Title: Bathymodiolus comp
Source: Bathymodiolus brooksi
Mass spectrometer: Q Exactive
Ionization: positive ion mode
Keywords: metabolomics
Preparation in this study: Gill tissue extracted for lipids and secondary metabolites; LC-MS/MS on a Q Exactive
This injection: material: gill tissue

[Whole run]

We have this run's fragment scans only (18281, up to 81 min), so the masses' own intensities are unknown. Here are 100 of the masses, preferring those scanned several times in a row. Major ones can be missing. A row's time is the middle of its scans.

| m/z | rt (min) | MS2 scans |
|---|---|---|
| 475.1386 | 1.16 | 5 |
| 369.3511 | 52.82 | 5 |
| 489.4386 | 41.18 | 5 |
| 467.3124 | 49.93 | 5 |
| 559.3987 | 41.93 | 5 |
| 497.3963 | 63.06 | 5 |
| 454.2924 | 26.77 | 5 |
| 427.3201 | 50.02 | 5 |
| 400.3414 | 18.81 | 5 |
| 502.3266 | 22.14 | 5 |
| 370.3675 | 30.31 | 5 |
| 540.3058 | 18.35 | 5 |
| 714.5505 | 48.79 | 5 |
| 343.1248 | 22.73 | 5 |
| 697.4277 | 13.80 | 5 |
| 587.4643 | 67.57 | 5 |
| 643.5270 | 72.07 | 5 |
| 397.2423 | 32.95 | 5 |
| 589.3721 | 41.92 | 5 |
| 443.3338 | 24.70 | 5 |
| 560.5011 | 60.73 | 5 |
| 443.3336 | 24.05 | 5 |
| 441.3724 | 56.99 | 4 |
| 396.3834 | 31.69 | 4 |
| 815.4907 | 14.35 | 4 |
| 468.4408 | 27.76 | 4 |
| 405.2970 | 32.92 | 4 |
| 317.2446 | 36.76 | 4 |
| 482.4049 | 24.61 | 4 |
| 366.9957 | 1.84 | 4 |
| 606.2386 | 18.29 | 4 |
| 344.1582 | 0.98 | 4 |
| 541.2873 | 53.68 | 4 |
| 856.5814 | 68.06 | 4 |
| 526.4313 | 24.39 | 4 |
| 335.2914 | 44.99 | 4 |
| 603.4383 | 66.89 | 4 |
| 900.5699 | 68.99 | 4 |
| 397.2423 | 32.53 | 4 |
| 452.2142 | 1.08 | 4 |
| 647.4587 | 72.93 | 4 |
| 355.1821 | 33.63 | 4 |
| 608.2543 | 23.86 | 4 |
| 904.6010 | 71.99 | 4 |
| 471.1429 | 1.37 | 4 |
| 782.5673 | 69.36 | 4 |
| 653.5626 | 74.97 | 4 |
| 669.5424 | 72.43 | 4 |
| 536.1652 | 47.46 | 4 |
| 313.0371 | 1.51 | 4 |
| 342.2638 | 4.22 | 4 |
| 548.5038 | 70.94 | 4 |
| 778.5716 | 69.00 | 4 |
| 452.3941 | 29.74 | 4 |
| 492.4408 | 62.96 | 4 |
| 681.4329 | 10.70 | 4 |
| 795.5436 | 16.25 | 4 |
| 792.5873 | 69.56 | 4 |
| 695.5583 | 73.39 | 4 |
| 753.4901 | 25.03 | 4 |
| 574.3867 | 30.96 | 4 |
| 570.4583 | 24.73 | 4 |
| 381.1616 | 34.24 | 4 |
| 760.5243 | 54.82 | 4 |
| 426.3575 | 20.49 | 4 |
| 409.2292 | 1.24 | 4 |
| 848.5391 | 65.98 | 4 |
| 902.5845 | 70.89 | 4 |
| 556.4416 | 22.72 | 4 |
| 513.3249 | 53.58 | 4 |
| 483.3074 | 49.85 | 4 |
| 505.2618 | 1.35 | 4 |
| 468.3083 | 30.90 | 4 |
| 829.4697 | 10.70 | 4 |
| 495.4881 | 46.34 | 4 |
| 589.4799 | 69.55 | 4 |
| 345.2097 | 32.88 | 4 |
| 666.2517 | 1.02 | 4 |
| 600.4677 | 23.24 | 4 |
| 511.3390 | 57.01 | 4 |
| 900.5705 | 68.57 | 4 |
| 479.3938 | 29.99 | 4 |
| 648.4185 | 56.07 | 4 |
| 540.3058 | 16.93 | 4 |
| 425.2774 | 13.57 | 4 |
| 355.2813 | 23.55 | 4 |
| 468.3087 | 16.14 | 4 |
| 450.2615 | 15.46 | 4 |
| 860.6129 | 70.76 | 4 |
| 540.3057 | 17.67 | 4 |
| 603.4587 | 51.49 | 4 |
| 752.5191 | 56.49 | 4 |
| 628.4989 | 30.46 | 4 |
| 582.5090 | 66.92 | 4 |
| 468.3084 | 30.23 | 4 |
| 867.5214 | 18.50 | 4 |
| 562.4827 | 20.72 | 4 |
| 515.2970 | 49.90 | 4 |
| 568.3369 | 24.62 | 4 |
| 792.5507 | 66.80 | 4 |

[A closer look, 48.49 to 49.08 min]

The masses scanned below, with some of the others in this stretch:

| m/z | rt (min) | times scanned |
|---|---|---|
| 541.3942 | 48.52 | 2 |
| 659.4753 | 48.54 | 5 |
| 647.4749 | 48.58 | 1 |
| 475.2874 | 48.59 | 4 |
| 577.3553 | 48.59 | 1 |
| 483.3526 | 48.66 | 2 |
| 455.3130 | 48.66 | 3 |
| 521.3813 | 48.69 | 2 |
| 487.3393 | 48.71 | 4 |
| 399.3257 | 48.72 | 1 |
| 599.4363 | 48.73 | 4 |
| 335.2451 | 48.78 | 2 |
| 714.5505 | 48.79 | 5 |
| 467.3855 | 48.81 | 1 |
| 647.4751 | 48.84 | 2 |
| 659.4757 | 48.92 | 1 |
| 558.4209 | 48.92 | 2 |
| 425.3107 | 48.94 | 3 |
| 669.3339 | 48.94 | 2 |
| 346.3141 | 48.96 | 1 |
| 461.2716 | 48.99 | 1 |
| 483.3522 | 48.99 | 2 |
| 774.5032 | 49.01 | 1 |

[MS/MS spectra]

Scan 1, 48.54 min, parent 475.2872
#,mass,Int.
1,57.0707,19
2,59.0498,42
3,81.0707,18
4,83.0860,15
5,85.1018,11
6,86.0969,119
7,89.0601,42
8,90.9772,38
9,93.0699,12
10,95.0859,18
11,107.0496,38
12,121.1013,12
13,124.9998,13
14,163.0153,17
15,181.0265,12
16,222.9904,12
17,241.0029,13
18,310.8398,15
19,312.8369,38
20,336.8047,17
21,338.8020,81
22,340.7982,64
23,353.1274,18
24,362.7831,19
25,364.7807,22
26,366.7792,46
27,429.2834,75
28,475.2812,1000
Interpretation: Precursor loses CH2O2 to 429.2834. By mass alone: 121.1013 C9H13+, 107.0496 C7H7O+, 95.0859 C7H11+, 93.0699 C7H9+, 89.0601 C4H9O2+, 86.0969 C5H12N+, 85.1018 C6H13+, 83.0860 C6H11+, 59.0498 C3H7O+. Formula: undetermined. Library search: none.

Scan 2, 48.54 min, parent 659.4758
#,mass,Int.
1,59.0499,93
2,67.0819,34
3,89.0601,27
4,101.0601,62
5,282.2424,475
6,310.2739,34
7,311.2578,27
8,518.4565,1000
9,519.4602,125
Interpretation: Likely the lipid PE-Cer 33:3;O3 (C35H67N2O7P, [M+H]+). (p = 0.74).
Fragment ions:
  59.0499: C3H7O+
  101.0601: C5H9O2+
  518.4565: C33H60NO3+

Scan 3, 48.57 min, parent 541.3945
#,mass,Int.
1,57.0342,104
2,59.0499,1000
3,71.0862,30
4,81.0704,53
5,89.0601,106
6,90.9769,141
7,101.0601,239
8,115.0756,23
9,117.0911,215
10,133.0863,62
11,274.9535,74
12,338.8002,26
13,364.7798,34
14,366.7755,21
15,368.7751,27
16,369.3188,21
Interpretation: Tentatively PPG (9), CC(O)COC(C)COC(C)COC(C)COC(C)COC(C)COC(C)COC(C)COC(C)CO (C27H56O10, [M+H]+). (p = 0.62). Likely class: Organooxygen compounds.
Fragment ions:
  57.0342: C3H5O+
  59.0499: C3H7O+
  81.0704: C6H9+
  89.0601: C4H9O2+
  101.0601: C5H9O2+
  117.0911: C6H13O2+
  133.0863: C6H13O3+
Chance of each structure for C27H56O10 [M+H]+:
  PPG (9), CC(O)COC(C)COC(C)COC(C)COC(C)COC(C)COC(C)COC(C)COC(C)CO: 62%
  none of these: 38%

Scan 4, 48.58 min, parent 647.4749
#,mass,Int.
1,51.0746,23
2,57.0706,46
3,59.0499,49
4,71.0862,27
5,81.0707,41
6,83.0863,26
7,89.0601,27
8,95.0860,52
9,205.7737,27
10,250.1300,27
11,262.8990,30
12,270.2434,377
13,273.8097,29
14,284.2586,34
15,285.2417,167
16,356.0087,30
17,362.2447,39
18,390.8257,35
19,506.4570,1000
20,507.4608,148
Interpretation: Precursor loses C2H8NO4P to 506.4570. By mass alone: 95.0860 C7H11+. Formula: undetermined. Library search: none.

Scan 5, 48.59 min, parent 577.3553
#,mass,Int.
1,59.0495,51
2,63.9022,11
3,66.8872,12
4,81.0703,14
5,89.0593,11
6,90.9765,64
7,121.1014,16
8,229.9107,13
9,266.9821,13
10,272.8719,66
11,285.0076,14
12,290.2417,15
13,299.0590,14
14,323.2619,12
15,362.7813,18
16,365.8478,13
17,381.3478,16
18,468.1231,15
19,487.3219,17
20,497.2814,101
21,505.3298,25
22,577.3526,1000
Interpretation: By mass alone: 121.1014 C9H13+, 81.0703 C6H9+, 59.0495 C3H7O+. Formula: undetermined. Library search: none.

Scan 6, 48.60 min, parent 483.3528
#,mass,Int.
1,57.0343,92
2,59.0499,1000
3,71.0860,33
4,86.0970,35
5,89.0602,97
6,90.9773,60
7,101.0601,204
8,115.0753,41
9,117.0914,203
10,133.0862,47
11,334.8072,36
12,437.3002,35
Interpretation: [M+H]+ of C24H50O9; probably PPG (8), CC(O)COC(C)COC(C)COC(C)COC(C)COC(C)COC(C)COC(C)CO or a near isomer. (p = 0.88). Likely class: Organooxygen compounds.
Fragment ions:
  57.0343: C3H5O+
  59.0499: C3H7O+
  89.0602: C4H9O2+
  101.0601: C5H9O2+
  115.0753: C6H11O2+
  117.0914: C6H13O2+
  133.0862: C6H13O3+
Chance of each structure for C24H50O9 [M+H]+:
  PPG (8), CC(O)COC(C)COC(C)COC(C)COC(C)COC(C)COC(C)COC(C)CO: 21%
  CC(O)COC(C)COC(C)COC(C)COCC(C)OCC(C)OCC(C)OCC(C)O: 12%
  none of these: 67%

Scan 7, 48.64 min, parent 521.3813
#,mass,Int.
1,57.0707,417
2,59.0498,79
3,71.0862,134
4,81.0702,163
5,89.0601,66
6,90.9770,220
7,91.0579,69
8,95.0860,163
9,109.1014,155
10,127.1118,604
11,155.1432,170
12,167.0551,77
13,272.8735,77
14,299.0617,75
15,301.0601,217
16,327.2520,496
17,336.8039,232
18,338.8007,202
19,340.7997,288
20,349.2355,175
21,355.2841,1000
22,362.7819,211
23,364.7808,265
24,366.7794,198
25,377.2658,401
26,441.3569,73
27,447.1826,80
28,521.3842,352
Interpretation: Ion C29H54NaO6+, likely [M+Na]+ of C29H54O6; structure open. (p = 0.93).
Fragment ions:
  57.0707: C4H9+
  59.0498: C3H7O+
  71.0862: C5H11+
  81.0702: C6H9+
  95.0860: C7H11+
  109.1014: C8H13+
  127.1118: C8H15O+
  155.1432: C10H19O+
  167.0551: C5H11O6+
  327.2520: C17H36NaO4+
  349.2355: C19H34NaO4+
  355.2841: C21H39O4+
  441.3569: C24H50NaO5+ (loss of C5H4O)
  521.3842: C29H54NaO6+ (precursor)

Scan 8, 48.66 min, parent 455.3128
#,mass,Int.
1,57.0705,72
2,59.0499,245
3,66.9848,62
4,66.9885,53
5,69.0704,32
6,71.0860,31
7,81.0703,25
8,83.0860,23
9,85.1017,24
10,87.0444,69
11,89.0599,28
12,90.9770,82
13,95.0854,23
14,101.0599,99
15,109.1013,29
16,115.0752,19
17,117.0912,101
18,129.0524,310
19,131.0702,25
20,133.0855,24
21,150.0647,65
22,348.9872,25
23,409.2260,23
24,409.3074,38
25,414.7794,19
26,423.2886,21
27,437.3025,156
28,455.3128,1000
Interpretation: Ion formula probably C27H44NaO4+. Another ion of the same compound would help confirm this. (p = 0.90).
Fragment ions:
  57.0705: C4H9+
  59.0499: C3H7O+
  69.0704: C5H9+
  71.0860: C5H11+
  81.0703: C6H9+
  83.0860: C6H11+
  85.1017: C6H13+
  87.0444: C4H7O2+
  95.0854: C7H11+
  101.0599: C5H9O2+
  109.1013: C8H13+
  115.0752: C6H11O2+
  117.0912: C6H13O2+
  129.0524: C4H10NaO3+
  131.0702: C6H11O3+
  423.2886: C26H40NaO3+ (loss of CH4O)
  437.3025: C27H42NaO3+ (loss of H2O)
  455.3128: C27H44NaO4+ (precursor)

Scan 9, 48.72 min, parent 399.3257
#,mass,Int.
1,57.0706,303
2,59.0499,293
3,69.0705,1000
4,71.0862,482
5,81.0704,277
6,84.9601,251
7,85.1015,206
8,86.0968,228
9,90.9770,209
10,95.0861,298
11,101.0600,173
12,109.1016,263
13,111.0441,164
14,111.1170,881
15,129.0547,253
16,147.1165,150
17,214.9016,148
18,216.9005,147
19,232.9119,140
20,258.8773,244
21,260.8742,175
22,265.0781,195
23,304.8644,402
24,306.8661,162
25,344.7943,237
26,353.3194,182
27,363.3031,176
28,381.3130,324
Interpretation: By mass alone: 129.0547 C6H9O3+, 111.1170 C8H15+, 111.0441 C6H7O2+, 109.1016 C8H13+, 101.0600 C5H9O2+, 95.0861 C7H11+, 86.0968 C5H12N+, 85.1015 C6H13+, 81.0704 C6H9+, 71.0862 C5H11+, 69.0705 C5H9+. Formula: undetermined. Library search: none.

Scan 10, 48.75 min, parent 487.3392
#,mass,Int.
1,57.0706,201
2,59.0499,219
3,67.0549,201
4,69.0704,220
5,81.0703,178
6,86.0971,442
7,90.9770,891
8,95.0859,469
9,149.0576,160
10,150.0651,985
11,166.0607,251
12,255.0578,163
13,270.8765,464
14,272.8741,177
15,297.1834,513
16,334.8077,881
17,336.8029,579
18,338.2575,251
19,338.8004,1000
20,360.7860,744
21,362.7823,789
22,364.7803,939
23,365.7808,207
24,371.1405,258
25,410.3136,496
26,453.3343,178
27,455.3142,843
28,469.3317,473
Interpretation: Precursor loses CH4O to 455.3142. By mass alone: 95.0859 C7H11+, 86.0971 C5H12N+, 81.0703 C6H9+, 69.0704 C5H9+, 67.0549 C5H7+. Formula: undetermined. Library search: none.

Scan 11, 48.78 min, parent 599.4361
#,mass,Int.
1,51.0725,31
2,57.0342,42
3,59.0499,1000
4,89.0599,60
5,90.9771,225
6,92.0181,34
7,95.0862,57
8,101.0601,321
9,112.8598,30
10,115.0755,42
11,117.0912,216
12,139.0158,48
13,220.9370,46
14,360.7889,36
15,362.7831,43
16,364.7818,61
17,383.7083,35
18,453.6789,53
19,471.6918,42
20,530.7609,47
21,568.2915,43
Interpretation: [M+H]+ of C30H62O11; probably PPG (10), CC(O)COC(C)COC(C)COC(C)COC(C)COC(C)COC(C)COC(C)COC(C)COC(C)CO or a near isomer. (p = 0.77). Likely class: Organooxygen compounds. A better scan would help confirm this.
Fragment ions:
  57.0342: C3H5O+
  59.0499: C3H7O+
  89.0599: C4H9O2+
  95.0862: C7H11+
  101.0601: C5H9O2+
  115.0755: C6H11O2+
  117.0912: C6H13O2+
Chance of each structure for C30H62O11 [M+H]+:
  PPG (10), CC(O)COC(C)COC(C)COC(C)COC(C)COC(C)COC(C)COC(C)COC(C)COC(C)CO: 21%
  CC(O)COC(C)COC(C)COC(C)COC(C)COCC(C)OCC(C)OCC(C)OCC(C)OCC(C)O: 3%
  none of these: 76%

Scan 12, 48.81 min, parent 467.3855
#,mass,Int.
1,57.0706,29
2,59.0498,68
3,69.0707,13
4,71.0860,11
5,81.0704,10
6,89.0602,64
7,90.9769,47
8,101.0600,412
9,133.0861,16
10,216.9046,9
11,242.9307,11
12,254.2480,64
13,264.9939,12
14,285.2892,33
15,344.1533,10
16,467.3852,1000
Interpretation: By mass alone: 101.0600 C5H9O2+, 89.0602 C4H9O2+, 59.0498 C3H7O+. Formula candidates: C27H51N2O4+ 0.16. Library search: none.

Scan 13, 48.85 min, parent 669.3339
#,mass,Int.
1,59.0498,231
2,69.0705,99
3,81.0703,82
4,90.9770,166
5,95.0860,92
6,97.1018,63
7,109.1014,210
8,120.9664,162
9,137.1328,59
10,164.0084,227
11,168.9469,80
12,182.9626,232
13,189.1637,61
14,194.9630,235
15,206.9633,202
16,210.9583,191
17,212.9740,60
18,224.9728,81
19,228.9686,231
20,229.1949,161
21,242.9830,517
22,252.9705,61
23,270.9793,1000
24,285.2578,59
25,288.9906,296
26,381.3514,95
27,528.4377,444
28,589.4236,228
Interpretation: By mass alone: 137.1328 C10H17+, 109.1014 C8H13+, 97.1018 C7H13+, 95.0860 C7H11+, 81.0703 C6H9+, 69.0705 C5H9+, 59.0498 C3H7O+. Formula: undetermined. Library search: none.

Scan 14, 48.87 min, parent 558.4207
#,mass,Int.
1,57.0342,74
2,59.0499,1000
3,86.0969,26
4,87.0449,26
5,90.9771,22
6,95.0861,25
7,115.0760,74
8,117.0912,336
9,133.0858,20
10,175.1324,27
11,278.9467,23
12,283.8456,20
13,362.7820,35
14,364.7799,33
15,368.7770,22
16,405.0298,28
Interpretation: Tentatively PPG (9), CC(O)COC(C)COC(C)COC(C)COC(C)COC(C)COC(C)COC(C)COC(C)CO (C27H56O10, [M+NH4]+). (p = 0.58). Likely class: Organooxygen compounds.
Fragment ions:
  57.0342: C3H5O+
  59.0499: C3H7O+
  115.0760: C6H11O2+
  117.0912: C6H13O2+
Chance of each structure for C27H56O10 [M+NH4]+:
  PPG (9), CC(O)COC(C)COC(C)COC(C)COC(C)COC(C)COC(C)COC(C)COC(C)CO: 58%
  none of these: 42%

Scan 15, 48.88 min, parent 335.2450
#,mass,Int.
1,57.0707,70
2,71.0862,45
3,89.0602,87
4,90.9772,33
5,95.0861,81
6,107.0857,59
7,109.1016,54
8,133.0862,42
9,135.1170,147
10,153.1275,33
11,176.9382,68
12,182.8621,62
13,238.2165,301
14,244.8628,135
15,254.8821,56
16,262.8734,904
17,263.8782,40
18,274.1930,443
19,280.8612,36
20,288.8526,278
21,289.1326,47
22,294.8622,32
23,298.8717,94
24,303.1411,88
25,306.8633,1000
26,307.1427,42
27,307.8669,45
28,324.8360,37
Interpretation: By mass alone: 135.1170 C10H15+, 109.1016 C8H13+, 107.0857 C8H11+, 95.0861 C7H11+, 89.0602 C4H9O2+. Formula: undetermined. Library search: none.

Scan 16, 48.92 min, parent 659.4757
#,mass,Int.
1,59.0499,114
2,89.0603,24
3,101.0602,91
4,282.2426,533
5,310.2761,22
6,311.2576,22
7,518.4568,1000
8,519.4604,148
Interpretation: Likely the lipid PE-Cer 33:3;O3 (C35H67N2O7P, [M+H]+). (p = 0.74).
Fragment ions:
  59.0499: C3H7O+
  101.0602: C5H9O2+
  282.2426: C17H32NO2+
  518.4568: C33H60NO3+

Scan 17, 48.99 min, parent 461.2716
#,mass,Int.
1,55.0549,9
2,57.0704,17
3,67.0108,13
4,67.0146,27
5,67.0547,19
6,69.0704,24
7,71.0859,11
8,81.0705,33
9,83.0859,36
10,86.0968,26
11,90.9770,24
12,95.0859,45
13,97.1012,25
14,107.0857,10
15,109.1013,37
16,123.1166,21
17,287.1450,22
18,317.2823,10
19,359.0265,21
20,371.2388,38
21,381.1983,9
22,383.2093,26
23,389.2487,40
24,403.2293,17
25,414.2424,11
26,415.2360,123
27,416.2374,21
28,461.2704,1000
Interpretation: By mass alone: 109.1013 C8H13+, 107.0857 C8H11+, 97.1012 C7H13+, 95.0859 C7H11+, 86.0968 C5H12N+, 83.0859 C6H11+, 81.0705 C6H9+, 71.0859 C5H11+, 69.0704 C5H9+, 67.0547 C5H7+, 57.0704 C4H9+. Formula: undetermined. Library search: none.

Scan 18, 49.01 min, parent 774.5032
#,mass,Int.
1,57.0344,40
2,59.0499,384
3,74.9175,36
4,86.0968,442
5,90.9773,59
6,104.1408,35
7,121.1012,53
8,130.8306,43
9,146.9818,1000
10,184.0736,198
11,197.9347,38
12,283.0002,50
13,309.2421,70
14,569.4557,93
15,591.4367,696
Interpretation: Ion C42H74NNaO8P+, likely [M+Na]+ of C42H74NO8P; structure open. (p = 0.93).
Fragment ions:
  59.0499: C3H7O+
  86.0968: C5H12N+
  121.1012: C9H13+
  146.9818: C2H5NaO4P+
  591.4367: C30H65NaO7P+

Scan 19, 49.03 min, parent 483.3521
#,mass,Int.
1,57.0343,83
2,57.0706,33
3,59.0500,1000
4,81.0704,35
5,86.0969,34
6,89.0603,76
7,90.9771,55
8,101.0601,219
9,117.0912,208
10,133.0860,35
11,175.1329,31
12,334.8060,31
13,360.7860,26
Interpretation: [M+H]+ of C24H50O9; probably PPG (8), CC(O)COC(C)COC(C)COC(C)COC(C)COC(C)COC(C)COC(C)CO or a near isomer. (p = 0.84).
Fragment ions:
  57.0343: C3H5O+
  59.0500: C3H7O+
  89.0603: C4H9O2+
  101.0601: C5H9O2+
  117.0912: C6H13O2+
Chance of each structure for C24H50O9 [M+H]+:
  PPG (8), CC(O)COC(C)COC(C)COC(C)COC(C)COC(C)COC(C)COC(C)CO: 12%
  CC(O)COC(C)COC(C)COC(C)COCC(C)OCC(C)OCC(C)OCC(C)O: 8%
  none of these: 80%

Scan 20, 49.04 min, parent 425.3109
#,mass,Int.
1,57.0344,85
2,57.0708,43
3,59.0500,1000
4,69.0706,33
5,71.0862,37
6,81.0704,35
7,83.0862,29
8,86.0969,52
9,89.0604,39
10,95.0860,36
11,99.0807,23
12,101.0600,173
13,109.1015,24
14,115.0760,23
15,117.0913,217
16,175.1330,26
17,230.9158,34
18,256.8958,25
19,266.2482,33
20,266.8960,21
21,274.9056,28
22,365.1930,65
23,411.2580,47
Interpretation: [M+H]+ of C21H44O8: PPG (7), CC(O)COC(C)COC(C)COC(C)COC(C)COC(C)COC(C)CO, or an isomer much like it. (p = 0.92). Likely class: Organooxygen compounds.
Fragment ions:
  57.0344: C3H5O+
  57.0708: C4H9+
  59.0500: C3H7O+
  101.0600: C5H9O2+
  117.0913: C6H13O2+
Chance of each structure for C21H44O8 [M+H]+:
  PPG (7), CC(O)COC(C)COC(C)COC(C)COC(C)COC(C)COC(C)CO: 48%
  none of these: 52%

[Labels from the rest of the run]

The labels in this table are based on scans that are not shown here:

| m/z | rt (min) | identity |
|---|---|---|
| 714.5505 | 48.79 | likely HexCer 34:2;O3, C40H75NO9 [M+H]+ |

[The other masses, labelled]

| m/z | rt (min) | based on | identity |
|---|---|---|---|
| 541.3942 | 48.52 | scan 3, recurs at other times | tentatively PPG (9), C27H56O10 [M+H]+, usually a lab contaminant (perhaps background, or a peak's tail) |
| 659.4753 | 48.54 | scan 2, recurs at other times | likely PE-Cer 33:3;O3, C35H67N2O7P [M+H]+ (perhaps background, or a peak's tail) |
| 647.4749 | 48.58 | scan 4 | not assigned |
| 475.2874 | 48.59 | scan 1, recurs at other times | not assigned (perhaps background, or a peak's tail) |
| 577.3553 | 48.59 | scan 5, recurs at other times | not assigned (perhaps background, or a peak's tail) |
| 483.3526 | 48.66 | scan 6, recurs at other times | likely PPG (8) or an isomer, C24H50O9 [M+H]+, usually a lab contaminant (perhaps background, or a peak's tail) |
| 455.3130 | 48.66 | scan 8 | tentatively C27H44NaO4+ |
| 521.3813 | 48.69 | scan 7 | probably C29H54O6 [M+Na]+ |
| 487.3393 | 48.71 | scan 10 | not assigned |
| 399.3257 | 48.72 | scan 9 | not assigned |
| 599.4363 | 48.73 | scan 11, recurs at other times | likely PPG (10) or an isomer, C30H62O11 [M+H]+, usually a lab contaminant (perhaps background, or a peak's tail) |
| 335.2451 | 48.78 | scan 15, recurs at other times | not assigned (perhaps background, or a peak's tail) |
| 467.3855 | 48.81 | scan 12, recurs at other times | not assigned (perhaps background, or a peak's tail) |
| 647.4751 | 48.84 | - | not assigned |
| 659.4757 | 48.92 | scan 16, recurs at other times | likely PE-Cer 33:3;O3, C35H67N2O7P [M+H]+ (perhaps background, or a peak's tail) |
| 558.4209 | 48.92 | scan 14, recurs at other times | tentatively PPG (9), C27H56O10 [M+NH4]+, usually a lab contaminant (perhaps background, or a peak's tail) |
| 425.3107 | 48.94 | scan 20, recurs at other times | PPG (7) or an isomer, C21H44O8 [M+H]+, usually a lab contaminant (perhaps background, or a peak's tail) |
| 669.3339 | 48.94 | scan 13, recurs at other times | not assigned (perhaps background, or a peak's tail) |
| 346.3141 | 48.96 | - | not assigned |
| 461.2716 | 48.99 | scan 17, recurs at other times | not assigned (perhaps background, or a peak's tail) |
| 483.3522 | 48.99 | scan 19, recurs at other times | likely PPG (8) or an isomer, C24H50O9 [M+H]+, usually a lab contaminant (perhaps background, or a peak's tail) |
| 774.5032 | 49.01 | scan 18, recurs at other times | probably C42H74NO8P [M+Na]+ (perhaps background, or a peak's tail) |